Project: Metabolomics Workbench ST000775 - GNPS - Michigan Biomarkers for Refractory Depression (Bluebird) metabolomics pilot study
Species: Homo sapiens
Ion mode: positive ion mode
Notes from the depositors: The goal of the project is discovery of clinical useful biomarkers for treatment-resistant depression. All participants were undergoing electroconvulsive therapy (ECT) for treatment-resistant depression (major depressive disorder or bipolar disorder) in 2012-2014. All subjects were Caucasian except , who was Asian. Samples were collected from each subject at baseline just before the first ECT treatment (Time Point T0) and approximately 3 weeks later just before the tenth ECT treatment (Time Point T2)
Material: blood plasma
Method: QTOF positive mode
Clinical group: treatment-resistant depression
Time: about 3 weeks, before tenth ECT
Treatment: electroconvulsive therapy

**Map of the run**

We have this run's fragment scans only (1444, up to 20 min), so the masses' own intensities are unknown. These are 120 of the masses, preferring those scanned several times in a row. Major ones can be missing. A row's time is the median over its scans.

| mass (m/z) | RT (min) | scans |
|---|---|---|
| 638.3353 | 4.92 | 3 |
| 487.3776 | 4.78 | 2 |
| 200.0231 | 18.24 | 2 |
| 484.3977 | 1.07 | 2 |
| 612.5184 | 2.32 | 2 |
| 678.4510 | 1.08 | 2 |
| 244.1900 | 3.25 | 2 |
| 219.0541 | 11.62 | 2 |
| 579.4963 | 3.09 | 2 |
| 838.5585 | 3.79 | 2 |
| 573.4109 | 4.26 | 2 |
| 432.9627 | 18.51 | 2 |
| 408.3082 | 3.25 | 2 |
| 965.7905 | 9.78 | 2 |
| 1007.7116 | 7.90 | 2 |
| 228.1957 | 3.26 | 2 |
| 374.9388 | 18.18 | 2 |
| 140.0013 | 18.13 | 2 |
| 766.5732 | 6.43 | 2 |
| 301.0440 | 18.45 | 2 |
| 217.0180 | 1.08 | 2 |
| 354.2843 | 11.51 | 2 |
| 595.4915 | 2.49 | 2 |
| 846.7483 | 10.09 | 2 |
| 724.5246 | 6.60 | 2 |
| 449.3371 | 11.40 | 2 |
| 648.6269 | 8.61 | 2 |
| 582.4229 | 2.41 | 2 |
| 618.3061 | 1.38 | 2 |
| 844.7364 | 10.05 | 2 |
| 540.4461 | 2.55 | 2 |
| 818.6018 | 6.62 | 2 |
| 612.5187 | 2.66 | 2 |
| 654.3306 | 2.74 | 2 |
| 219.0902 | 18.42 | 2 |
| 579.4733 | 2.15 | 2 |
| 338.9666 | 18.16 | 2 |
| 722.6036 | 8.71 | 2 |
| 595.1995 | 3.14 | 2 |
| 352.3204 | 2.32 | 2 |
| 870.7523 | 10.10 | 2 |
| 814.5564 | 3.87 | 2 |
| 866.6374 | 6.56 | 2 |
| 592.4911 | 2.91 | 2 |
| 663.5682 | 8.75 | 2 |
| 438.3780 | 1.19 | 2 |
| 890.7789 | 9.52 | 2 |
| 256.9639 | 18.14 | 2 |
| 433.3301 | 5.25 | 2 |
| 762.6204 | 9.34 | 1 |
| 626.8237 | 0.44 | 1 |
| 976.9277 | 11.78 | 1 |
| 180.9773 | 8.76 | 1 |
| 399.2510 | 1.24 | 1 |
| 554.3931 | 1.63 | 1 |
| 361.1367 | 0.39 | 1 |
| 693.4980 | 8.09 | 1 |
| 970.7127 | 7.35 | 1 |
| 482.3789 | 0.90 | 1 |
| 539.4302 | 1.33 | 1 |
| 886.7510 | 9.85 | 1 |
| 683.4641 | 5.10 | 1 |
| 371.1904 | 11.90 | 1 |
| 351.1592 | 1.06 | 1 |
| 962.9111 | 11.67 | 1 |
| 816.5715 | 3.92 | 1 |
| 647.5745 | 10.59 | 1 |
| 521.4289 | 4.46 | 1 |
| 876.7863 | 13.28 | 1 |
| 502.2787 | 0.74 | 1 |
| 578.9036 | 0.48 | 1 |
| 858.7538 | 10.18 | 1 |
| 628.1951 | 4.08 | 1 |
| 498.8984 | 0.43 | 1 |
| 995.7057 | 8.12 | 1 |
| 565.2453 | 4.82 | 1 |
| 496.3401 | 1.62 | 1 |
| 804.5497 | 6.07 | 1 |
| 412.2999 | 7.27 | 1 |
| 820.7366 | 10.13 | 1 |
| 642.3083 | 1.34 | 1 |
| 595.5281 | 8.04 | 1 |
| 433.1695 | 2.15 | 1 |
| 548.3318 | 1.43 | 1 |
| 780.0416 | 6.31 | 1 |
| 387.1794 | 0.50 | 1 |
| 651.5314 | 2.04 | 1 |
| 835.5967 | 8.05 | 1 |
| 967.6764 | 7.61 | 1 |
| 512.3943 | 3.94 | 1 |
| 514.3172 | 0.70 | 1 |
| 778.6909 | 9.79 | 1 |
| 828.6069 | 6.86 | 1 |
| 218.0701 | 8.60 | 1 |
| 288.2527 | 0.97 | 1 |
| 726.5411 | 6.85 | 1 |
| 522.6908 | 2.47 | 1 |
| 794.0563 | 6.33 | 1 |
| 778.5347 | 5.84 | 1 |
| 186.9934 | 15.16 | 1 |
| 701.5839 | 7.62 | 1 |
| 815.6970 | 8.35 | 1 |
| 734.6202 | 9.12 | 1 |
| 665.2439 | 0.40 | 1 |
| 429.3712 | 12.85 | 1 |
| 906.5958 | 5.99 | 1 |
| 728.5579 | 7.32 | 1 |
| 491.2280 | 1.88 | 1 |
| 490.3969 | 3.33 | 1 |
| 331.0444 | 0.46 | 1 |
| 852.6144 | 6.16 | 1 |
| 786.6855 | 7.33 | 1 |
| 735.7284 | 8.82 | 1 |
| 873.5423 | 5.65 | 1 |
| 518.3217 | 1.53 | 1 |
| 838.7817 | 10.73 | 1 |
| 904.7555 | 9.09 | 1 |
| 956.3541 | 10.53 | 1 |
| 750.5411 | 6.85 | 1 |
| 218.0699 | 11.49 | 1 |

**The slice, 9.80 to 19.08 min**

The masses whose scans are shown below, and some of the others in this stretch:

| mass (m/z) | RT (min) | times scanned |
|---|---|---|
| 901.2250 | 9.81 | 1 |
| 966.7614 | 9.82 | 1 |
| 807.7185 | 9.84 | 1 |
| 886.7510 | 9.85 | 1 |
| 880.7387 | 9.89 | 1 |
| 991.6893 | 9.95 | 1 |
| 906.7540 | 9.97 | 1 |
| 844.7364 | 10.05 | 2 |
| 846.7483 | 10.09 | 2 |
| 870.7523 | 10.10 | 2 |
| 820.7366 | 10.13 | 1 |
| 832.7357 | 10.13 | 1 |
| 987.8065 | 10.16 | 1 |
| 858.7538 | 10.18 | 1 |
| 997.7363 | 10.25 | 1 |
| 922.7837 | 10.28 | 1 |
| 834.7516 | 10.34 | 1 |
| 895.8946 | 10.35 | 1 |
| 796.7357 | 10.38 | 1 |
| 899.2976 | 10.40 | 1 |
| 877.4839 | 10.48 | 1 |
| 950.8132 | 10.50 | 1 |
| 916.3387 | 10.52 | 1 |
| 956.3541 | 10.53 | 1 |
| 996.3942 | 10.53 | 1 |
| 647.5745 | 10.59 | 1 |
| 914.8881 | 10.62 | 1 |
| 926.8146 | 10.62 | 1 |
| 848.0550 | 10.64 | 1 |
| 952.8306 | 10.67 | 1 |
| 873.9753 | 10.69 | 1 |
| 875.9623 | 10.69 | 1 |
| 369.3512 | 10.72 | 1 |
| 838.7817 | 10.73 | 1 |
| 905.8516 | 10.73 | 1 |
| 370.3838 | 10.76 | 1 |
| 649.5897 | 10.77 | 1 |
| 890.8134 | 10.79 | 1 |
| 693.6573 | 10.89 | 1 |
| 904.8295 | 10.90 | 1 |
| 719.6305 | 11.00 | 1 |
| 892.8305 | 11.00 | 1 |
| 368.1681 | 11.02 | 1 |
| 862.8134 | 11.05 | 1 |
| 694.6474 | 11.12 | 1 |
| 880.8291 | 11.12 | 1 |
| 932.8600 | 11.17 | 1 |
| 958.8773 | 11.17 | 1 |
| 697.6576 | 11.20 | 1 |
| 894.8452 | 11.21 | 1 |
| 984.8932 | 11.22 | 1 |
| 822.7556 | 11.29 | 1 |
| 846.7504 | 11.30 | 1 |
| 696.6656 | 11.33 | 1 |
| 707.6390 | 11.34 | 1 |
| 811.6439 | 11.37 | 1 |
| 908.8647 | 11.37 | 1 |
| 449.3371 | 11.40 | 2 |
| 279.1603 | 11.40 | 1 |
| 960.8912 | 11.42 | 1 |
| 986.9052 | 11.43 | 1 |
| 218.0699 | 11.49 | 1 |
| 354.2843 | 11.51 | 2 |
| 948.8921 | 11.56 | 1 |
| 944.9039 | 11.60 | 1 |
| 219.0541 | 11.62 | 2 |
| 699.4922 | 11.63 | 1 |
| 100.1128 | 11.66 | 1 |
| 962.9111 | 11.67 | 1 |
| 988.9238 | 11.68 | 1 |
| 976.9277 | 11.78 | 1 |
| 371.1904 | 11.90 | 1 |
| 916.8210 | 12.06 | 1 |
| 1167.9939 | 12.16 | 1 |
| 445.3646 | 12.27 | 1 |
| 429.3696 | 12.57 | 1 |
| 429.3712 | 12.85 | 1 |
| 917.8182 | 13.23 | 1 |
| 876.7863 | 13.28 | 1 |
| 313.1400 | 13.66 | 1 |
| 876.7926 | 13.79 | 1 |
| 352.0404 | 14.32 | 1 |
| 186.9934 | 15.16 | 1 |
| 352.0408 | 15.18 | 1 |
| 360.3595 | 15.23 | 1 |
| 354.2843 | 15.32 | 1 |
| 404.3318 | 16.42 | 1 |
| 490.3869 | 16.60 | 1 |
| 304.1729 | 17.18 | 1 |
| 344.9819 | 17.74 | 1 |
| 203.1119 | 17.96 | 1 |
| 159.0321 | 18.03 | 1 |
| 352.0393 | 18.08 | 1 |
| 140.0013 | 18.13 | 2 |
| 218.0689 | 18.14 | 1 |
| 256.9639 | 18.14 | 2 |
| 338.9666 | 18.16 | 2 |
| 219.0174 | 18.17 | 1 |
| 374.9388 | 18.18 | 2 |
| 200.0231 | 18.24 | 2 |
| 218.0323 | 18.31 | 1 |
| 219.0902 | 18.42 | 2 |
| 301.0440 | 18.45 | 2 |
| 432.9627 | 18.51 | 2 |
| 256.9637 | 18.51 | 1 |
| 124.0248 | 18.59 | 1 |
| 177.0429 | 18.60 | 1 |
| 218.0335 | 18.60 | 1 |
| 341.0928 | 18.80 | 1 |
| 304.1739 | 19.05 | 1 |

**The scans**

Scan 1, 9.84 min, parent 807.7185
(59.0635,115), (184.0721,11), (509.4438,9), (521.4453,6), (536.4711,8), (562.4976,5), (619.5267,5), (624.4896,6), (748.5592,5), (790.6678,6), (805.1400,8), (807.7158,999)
Best ion formula, uncertain: C49H95N2O6+. This ion alone may not settle the call.

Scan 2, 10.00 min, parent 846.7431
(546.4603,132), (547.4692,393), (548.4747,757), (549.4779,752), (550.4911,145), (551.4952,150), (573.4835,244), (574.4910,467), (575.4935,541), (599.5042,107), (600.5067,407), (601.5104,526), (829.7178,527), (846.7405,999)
Best ion formula, uncertain: C53H98NO6+. What was isolated is the M+2 isotope of that ion.

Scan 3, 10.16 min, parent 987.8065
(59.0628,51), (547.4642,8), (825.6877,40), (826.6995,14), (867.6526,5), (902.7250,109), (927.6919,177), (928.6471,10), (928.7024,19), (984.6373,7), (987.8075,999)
Best ion formula, uncertain: C63H107N2O6+. This ion alone may not settle the call.

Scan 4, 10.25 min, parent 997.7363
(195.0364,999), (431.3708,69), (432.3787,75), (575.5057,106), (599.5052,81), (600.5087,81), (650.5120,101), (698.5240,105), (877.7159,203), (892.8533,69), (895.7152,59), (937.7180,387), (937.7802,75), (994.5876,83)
Best ion formula, uncertain: C59H102N2O8P+.
Annotated peaks: 937.7180 C57H98N2O6P+ (loss of C2H4O2) | 431.3708 C32H47+

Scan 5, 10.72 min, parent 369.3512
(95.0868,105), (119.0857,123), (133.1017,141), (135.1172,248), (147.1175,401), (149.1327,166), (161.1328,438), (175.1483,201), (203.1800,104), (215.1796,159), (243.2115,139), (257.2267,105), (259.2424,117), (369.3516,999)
The ion is C27H45+.
Annotated peaks: 369.3516 precursor | 259.2424 C19H31+ | 257.2267 C19H29+ | 243.2115 C18H27+ | 215.1796 C16H23+ | 203.1800 C15H23+ | 175.1483 C13H19+ | 161.1328 C12H17+ | 149.1327 C11H17+ | 147.1175 C11H15+ | 135.1172 C10H15+ | 133.1017 C10H13+ | 119.0857 C9H11+ | 95.0868 C7H11+

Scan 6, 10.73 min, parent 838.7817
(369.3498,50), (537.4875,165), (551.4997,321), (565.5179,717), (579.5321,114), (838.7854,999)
triacylglycerol; TG 49:0; C52H100O6; [M+NH4]+.
Annotated peaks: 838.7854 precursor | 565.5179 C36H69O4+ | 537.4875 C34H65O4+

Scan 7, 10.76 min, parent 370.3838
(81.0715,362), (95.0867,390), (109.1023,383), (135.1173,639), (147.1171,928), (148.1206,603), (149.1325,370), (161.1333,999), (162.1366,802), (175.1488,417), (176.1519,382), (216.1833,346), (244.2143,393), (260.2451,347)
Fragments with one fitting formula: 161.1333 C12H17+, 149.1325 C11H17+, 147.1171 C11H15+, 135.1173 C10H15+, 109.1023 C8H13+, 95.0867 C7H11+. No confident formula. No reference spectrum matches.

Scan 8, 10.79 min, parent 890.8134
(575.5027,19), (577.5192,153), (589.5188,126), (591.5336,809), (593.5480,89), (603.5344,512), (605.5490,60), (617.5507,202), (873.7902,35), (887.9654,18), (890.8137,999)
Lipid: TG 53:2 (C56H104O6, [M+NH4]+).
Annotated peaks: 890.8137 precursor | 873.7902 C56H105O6+ (loss of NH3) | 617.5507 C40H73O4+ | 605.5490 C39H73O4+ | 603.5344 C39H71O4+ | 593.5480 C38H73O4+ | 591.5336 C38H71O4+ | 589.5188 C38H69O4+ | 577.5192 C37H69O4+

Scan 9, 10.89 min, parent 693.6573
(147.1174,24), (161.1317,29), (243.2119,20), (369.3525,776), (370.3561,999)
Best ion formula, uncertain: C48H85O2+.

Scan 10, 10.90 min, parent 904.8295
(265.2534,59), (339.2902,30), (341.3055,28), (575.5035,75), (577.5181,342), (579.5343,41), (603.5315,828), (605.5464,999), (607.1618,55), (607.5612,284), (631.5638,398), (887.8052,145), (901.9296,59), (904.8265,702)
Lipid: TG 54:2 (C57H106O6, [M+NH4]+).
Annotated peaks: 904.8265 precursor | 887.8052 C57H107O6+ (loss of NH3) | 631.5638 C41H75O4+ | 579.5343 C37H71O4+ | 577.5181 C37H69O4+ | 575.5035 C37H67O4+ | 265.2534 C18H33O+

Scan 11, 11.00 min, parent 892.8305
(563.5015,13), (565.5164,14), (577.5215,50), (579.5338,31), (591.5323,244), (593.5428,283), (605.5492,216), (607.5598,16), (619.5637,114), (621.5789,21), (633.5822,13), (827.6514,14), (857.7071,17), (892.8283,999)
The ion is C56H110NO6+.
Annotated peaks: 892.8283 precursor | 633.5822 C41H77O4+ | 619.5637 C40H75O4+ | 605.5492 C39H73O4+ | 591.5323 C38H71O4+ | 579.5338 C37H71O4+ | 577.5215 C37H69O4+ | 563.5015 C36H67O4+

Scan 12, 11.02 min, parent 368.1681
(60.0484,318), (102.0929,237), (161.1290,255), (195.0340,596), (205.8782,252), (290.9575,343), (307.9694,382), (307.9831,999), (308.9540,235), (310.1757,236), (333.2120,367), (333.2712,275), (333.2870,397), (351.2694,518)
No confident formula. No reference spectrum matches.

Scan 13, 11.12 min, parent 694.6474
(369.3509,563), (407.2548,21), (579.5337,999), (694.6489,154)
Fragments are those of a cholesteryl ester. Mass fits CE 20:2, C47H80O2, as [M+NH4]+.
Annotated peaks: 694.6489 precursor | 369.3509 C27H45+

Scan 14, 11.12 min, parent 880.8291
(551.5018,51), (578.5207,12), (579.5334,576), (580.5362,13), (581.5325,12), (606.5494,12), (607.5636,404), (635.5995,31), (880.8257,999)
Lipid: TG 52:0 (C55H106O6, [M+NH4]+).
Annotated peaks: 880.8257 precursor | 635.5995 C41H79O4+ | 607.5636 C39H75O4+ | 579.5334 C37H71O4+ | 551.5018 C35H67O4+

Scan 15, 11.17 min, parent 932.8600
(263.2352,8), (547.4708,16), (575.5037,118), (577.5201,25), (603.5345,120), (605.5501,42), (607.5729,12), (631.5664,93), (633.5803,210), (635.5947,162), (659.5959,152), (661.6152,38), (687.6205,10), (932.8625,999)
Level 3: TG 56:2 | C59H110O6 | [M+NH4]+. Sum composition; the individual chains are not resolved.
Annotated peaks: 932.8625 precursor | 661.6152 C43H81O4+ | 659.5959 C43H79O4+ | 635.5947 C41H79O4+ | 633.5803 C41H77O4+ | 631.5664 C41H75O4+ | 605.5501 C39H73O4+ | 603.5345 C39H71O4+ | 577.5201 C37H69O4+ | 575.5037 C37H67O4+ | 547.4708 C35H63O4+

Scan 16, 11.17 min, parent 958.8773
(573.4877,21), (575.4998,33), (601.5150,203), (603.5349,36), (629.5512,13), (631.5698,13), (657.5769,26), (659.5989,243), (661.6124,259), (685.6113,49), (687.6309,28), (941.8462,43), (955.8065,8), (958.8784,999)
Lipid: TG 58:3 (C61H112O6, [M+NH4]+). Sum composition; the individual chains are not resolved.
Annotated peaks: 958.8784 precursor | 687.6309 C45H83O4+ | 685.6113 C45H81O4+ | 661.6124 C43H81O4+ | 659.5989 C43H79O4+ | 631.5698 C41H75O4+ | 629.5512 C41H73O4+ | 603.5349 C39H71O4+ | 573.4877 C37H65O4+

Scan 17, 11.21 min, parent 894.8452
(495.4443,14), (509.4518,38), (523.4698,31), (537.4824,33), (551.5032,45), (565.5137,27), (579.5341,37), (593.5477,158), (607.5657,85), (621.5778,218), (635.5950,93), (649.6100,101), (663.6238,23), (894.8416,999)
[M+NH4]+ of TG 53:0, C56H108O6 (rule-based lipid annotation).
Annotated peaks: 894.8416 precursor | 635.5950 C41H79O4+ | 607.5657 C39H75O4+ | 593.5477 C38H73O4+ | 579.5341 C37H71O4+ | 551.5032 C35H67O4+ | 523.4698 C33H63O4+ | 495.4443 C31H59O4+

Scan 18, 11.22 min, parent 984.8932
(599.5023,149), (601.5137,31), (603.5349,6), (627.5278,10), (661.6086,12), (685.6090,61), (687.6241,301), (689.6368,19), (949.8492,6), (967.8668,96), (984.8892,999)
Lipid: TG 60:4 (C63H114O6, [M+NH4]+).
Annotated peaks: 984.8892 precursor | 967.8668 C63H115O6+ (loss of NH3) | 599.5023 C39H67O4+

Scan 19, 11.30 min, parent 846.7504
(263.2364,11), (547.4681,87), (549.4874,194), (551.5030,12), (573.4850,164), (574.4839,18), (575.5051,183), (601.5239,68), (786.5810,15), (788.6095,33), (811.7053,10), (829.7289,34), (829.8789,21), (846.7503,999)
Lipid: TG 50:3 (C53H96O6, [M+NH4]+).
Annotated peaks: 846.7503 precursor | 829.7289 C53H97O6+ (loss of NH3) | 601.5239 C39H69O4+ | 575.5051 C37H67O4+ | 574.4839 C36H64NO4+ | 551.5030 C35H67O4+ | 549.4874 C35H65O4+ | 263.2364 C18H31O+

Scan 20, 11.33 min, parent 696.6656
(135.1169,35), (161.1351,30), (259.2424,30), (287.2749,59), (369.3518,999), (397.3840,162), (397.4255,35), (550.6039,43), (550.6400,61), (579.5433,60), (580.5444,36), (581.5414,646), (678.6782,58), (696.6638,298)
cholesteryl ester; CE 20:1; C47H82O2; [M+NH4]+.
Annotated peaks: 696.6638 precursor | 397.3840 C29H49+ | 369.3518 C27H45+ | 287.2749 C21H35+

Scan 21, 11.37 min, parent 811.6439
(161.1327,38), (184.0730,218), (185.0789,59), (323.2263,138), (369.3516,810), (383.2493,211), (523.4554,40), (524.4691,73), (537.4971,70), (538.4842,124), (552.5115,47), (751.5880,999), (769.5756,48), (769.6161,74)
Tentatively CCCCCC=CCC=CCCCCCCCC(=O)OCC1OC(OC2CCC3(C)C(=CCC4C3CCC3(C)C(C(C)CCCC(C)C)CCC43)C2)C(O)C(O)C1O or a related isomer (C51H86O7, [M+H]+).
Annotated peaks: 751.5880 C48H79O6+ (loss of C3H8O) | 369.3516 C27H45+

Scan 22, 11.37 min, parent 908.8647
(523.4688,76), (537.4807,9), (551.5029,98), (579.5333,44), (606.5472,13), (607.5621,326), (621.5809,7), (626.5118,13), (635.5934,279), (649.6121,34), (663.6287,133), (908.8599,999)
Lipid: TG 54:0 (C57H110O6, [M+NH4]+).
Annotated peaks: 908.8599 precursor | 663.6287 C43H83O4+ | 649.6121 C42H81O4+ | 579.5333 C37H71O4+ | 551.5029 C35H67O4+

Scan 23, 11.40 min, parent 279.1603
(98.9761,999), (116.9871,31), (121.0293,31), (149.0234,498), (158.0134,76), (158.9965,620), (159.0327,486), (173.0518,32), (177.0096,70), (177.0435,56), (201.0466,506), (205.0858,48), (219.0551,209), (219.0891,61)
Likely calcium adduct ion: CaC10H27N2O4+.

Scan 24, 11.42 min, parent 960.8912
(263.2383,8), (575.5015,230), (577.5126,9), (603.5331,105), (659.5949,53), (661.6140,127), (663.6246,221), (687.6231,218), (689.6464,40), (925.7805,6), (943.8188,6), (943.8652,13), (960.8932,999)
Level 3: TG 58:2 | C61H114O6 | [M+NH4]+.
Annotated peaks: 960.8932 precursor | 943.8652 C61H115O6+ (loss of NH3) | 689.6464 C45H85O4+ | 661.6140 C43H81O4+ | 659.5949 C43H79O4+ | 603.5331 C39H71O4+ | 575.5015 C37H67O4+

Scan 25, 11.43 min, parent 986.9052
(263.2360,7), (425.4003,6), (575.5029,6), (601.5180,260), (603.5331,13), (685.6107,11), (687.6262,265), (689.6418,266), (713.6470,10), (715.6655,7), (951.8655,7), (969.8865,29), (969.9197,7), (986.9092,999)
[M+NH4]+ of TG 60:3, C63H116O6 (rule-based lipid annotation).
Annotated peaks: 986.9092 precursor | 969.8865 C63H117O6+ (loss of NH3) | 689.6418 C45H85O4+ | 687.6262 C45H83O4+ | 685.6107 C45H81O4+ | 603.5331 C39H71O4+ | 601.5180 C39H69O4+

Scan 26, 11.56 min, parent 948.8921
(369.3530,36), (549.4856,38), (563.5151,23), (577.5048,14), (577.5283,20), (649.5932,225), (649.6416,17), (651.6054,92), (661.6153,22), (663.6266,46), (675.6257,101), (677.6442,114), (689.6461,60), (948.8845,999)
Level 3: TG 57:1 | C60H114O6 | [M+NH4]+.
Annotated peaks: 689.6461 C45H85O4+ | 677.6442 C44H85O4+ | 675.6257 C44H83O4+ | 663.6266 C43H83O4+ | 661.6153 C43H81O4+ | 549.4856 C35H65O4+ | 369.3530 C27H45+

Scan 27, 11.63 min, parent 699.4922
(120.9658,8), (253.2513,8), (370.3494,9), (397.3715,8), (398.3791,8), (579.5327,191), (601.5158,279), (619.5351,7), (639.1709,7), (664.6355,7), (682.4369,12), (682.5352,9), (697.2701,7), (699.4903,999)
C37H73NaO8P+; most likely C37H73O8P as [M+Na]+. No structure assigned.
Annotated peaks: 699.4903 precursor | 601.5158 C37H70NaO4+ (loss of H3PO4) | 579.5327 C35H72NaO4+

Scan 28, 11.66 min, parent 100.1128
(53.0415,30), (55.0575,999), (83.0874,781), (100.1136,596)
The ion is C6H14N+.

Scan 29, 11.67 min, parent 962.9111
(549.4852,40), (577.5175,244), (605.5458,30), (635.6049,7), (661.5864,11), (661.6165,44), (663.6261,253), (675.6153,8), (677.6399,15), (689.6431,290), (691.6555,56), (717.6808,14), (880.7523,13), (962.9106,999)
Level 3: TG 58:1 | C61H116O6 | [M+NH4]+.
Annotated peaks: 962.9106 precursor | 717.6808 C47H89O4+ | 689.6431 C45H85O4+ | 663.6261 C43H83O4+ | 661.6165 C43H81O4+ | 577.5175 C37H69O4+

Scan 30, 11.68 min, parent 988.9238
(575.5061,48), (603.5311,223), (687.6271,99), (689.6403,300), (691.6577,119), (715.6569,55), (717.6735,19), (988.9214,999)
triacylglycerol; TG 60:2; C63H118O6; [M+NH4]+. Only the total of carbons and double bonds is known.
Annotated peaks: 988.9214 precursor | 717.6735 C47H89O4+ | 715.6569 C47H87O4+ | 691.6577 C45H87O4+ | 687.6271 C45H83O4+ | 575.5061 C37H67O4+

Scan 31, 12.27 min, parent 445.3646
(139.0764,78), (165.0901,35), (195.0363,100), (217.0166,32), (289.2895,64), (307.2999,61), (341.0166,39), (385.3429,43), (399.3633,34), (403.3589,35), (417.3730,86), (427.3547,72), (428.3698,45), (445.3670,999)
Neutral losses: H2O to 427.3547, CO to 417.3730, CH2O2 to 399.3633. No confident formula. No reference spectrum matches.

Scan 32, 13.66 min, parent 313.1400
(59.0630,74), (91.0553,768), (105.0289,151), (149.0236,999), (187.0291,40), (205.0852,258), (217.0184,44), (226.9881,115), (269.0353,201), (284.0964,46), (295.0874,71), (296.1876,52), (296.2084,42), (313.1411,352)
Fragments with one fitting formula: 91.0553 C7H7+. Formula candidates: C14H21N2O6+, score 0.09. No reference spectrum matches.

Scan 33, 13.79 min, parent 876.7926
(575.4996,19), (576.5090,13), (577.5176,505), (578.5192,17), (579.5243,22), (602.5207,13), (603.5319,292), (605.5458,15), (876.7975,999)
C55H106NO6+; most likely C55H102O6 as [M+NH4]+. No structure assigned. A better scan would help confirm this.
Annotated peaks: 876.7975 precursor | 577.5176 C37H69O4+

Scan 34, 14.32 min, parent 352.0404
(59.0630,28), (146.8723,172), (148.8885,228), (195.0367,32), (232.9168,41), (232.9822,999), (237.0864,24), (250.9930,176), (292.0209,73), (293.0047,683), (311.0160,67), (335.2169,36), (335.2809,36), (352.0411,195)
Formula candidates: C14H14N3O4S2+, score 0.25. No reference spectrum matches.

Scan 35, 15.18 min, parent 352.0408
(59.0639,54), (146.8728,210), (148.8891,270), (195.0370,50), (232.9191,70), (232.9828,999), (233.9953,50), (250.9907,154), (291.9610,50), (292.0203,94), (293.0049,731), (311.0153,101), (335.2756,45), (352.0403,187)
No confident formula. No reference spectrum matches.

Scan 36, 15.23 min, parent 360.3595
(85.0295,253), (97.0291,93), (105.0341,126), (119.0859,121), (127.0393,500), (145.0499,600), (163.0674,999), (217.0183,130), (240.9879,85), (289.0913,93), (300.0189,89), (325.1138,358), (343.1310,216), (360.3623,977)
Fragments with one fitting formula: 119.0859 C9H11+, 97.0291 C5H5O2+, 85.0295 C4H5O2+. No confident formula. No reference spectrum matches.

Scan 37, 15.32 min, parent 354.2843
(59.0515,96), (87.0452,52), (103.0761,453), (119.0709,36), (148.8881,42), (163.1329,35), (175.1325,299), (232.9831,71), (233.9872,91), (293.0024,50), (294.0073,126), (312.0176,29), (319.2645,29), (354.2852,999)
Fragments with one fitting formula: 163.1329 C8H19O3+, 119.0709 C5H11O3+, 103.0761 C5H11O2+, 87.0452 C4H7O2+. No confident formula. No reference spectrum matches.

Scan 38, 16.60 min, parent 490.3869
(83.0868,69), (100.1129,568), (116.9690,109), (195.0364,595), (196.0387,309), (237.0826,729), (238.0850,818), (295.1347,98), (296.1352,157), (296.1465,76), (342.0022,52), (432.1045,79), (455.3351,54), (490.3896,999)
Fragments with one fitting formula: 100.1129 C6H14N+, 83.0868 C6H11+. No confident formula. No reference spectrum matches.

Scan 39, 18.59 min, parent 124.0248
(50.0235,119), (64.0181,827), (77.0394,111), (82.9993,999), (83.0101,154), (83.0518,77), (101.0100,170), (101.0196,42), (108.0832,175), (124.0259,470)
Fragments with one fitting formula: 64.0181 C4H2N+. No confident formula. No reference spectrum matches.

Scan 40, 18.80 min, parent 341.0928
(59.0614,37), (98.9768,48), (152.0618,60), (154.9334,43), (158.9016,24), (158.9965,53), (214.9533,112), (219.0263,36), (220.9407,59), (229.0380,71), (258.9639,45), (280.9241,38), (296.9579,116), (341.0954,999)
Fragments with one fitting formula: 59.0614 C2H7N2+. No confident formula. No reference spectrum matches.

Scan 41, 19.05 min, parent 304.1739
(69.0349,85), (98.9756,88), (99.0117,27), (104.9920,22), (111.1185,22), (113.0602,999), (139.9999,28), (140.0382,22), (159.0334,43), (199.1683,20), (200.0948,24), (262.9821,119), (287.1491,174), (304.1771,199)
Neutral losses: NH3 to 287.1491. Formula candidates: C14H26NO6+, score 0.42. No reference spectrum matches.

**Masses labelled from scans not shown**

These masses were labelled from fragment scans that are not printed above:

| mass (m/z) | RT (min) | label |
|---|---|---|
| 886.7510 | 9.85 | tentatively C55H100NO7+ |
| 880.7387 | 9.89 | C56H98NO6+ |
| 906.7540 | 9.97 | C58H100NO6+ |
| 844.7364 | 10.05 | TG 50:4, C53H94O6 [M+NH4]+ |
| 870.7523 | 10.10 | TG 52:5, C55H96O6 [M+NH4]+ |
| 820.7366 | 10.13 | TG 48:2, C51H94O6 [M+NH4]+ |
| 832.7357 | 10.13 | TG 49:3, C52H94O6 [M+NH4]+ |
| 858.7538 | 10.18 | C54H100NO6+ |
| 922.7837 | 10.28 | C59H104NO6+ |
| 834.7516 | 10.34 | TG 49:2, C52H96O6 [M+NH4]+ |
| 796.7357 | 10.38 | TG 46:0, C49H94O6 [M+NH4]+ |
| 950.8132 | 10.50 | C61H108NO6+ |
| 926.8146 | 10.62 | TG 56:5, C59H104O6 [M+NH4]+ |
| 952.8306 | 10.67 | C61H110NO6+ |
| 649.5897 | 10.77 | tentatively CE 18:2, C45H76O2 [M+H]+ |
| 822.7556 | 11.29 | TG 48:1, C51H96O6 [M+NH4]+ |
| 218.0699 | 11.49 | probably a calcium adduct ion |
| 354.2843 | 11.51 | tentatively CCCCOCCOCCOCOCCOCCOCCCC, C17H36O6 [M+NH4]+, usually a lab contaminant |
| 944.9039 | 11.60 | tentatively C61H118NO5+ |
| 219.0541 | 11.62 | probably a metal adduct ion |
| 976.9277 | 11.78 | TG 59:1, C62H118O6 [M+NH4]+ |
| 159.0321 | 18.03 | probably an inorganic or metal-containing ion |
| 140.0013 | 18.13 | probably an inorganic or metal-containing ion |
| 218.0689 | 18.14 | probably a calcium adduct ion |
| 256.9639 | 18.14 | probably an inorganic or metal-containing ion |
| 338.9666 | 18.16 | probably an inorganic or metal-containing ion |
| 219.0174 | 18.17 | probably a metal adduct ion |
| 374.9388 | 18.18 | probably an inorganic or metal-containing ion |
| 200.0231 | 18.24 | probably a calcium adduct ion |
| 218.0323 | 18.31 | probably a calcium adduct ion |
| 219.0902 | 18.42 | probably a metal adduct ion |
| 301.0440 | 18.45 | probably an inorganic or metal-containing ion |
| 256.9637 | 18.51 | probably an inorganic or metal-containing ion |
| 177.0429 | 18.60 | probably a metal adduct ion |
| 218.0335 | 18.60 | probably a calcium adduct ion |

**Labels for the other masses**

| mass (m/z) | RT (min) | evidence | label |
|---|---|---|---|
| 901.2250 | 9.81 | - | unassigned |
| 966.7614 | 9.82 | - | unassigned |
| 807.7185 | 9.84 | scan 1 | tentatively C49H95N2O6+ |
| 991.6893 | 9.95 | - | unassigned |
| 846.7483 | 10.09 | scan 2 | perhaps an isotope peak of C53H98NO6+ |
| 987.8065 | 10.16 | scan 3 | tentatively C63H107N2O6+ |
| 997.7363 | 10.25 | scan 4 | tentatively C59H102N2O8P+ |
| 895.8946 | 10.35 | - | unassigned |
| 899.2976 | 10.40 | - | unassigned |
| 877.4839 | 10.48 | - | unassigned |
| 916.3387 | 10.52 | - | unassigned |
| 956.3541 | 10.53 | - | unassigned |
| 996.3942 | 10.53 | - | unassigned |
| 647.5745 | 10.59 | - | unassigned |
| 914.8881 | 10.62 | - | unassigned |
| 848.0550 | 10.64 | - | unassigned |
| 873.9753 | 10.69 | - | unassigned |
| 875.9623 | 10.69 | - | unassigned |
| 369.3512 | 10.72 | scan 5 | C27H45+ |
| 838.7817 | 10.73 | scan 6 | TG 49:0, C52H100O6 [M+NH4]+ |
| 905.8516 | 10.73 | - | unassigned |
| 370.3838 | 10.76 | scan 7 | unassigned |
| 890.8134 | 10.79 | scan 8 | TG 53:2, C56H104O6 [M+NH4]+ |
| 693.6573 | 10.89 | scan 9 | tentatively C48H85O2+ |
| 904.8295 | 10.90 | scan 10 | TG 54:2, C57H106O6 [M+NH4]+ |
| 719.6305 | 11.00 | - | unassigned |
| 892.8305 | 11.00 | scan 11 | C56H110NO6+ |
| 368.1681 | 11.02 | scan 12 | unassigned |
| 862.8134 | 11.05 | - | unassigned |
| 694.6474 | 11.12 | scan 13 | CE 20:2, C47H80O2 [M+NH4]+ |
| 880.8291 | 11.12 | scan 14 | TG 52:0, C55H106O6 [M+NH4]+ |
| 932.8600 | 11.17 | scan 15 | TG 56:2, C59H110O6 [M+NH4]+ |
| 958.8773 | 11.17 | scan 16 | TG 58:3, C61H112O6 [M+NH4]+ |
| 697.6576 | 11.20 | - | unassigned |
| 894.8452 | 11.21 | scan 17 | TG 53:0, C56H108O6 [M+NH4]+ |
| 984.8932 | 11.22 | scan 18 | TG 60:4, C63H114O6 [M+NH4]+ |
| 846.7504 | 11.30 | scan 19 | TG 50:3, C53H96O6 [M+NH4]+ |
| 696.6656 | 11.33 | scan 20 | CE 20:1, C47H82O2 [M+NH4]+ |
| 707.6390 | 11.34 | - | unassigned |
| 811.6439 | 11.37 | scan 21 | tentatively CCCCCC=CCC=CCCCCCCCC(=O)OCC1OC(OC2CCC3(C)C(=CCC4C3CCC3(C)C(C(C)CCCC(C)C)CCC43)C2)C(O)C(O)C1O or an isomer, C51H86O7 [M+H]+ |
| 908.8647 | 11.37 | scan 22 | TG 54:0, C57H110O6 [M+NH4]+ |
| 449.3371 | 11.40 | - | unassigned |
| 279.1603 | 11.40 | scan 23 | probably a calcium adduct ion |
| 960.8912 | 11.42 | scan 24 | TG 58:2, C61H114O6 [M+NH4]+ |
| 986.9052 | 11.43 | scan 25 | TG 60:3, C63H116O6 [M+NH4]+ |
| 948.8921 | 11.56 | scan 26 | TG 57:1, C60H114O6 [M+NH4]+ |
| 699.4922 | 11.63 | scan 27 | probably C37H73O8P [M+Na]+ |
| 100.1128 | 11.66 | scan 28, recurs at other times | probably C6H14N+ (perhaps background, or a peak's tail) |
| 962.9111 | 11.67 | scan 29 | TG 58:1, C61H116O6 [M+NH4]+ |
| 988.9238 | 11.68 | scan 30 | TG 60:2, C63H118O6 [M+NH4]+ |
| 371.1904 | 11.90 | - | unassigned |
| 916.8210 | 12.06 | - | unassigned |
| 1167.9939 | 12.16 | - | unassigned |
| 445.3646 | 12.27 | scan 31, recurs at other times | unassigned (perhaps background, or a peak's tail) |
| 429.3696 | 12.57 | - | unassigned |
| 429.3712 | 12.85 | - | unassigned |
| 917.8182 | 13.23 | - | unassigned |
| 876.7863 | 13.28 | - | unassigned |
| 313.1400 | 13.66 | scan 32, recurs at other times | unassigned (perhaps background, or a peak's tail) |
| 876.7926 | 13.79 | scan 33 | probably C55H102O6 [M+NH4]+ |
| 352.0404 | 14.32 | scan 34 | unassigned |
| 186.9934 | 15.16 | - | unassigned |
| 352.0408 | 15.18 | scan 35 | unassigned |
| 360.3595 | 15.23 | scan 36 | unassigned |
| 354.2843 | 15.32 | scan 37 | unassigned |
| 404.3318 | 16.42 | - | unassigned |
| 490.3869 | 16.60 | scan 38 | unassigned |
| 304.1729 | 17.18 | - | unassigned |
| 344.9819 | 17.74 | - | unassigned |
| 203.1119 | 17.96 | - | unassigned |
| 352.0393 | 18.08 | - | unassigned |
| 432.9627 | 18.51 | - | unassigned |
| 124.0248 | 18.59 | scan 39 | unassigned |
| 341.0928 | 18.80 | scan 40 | unassigned |
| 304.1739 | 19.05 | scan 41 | unassigned |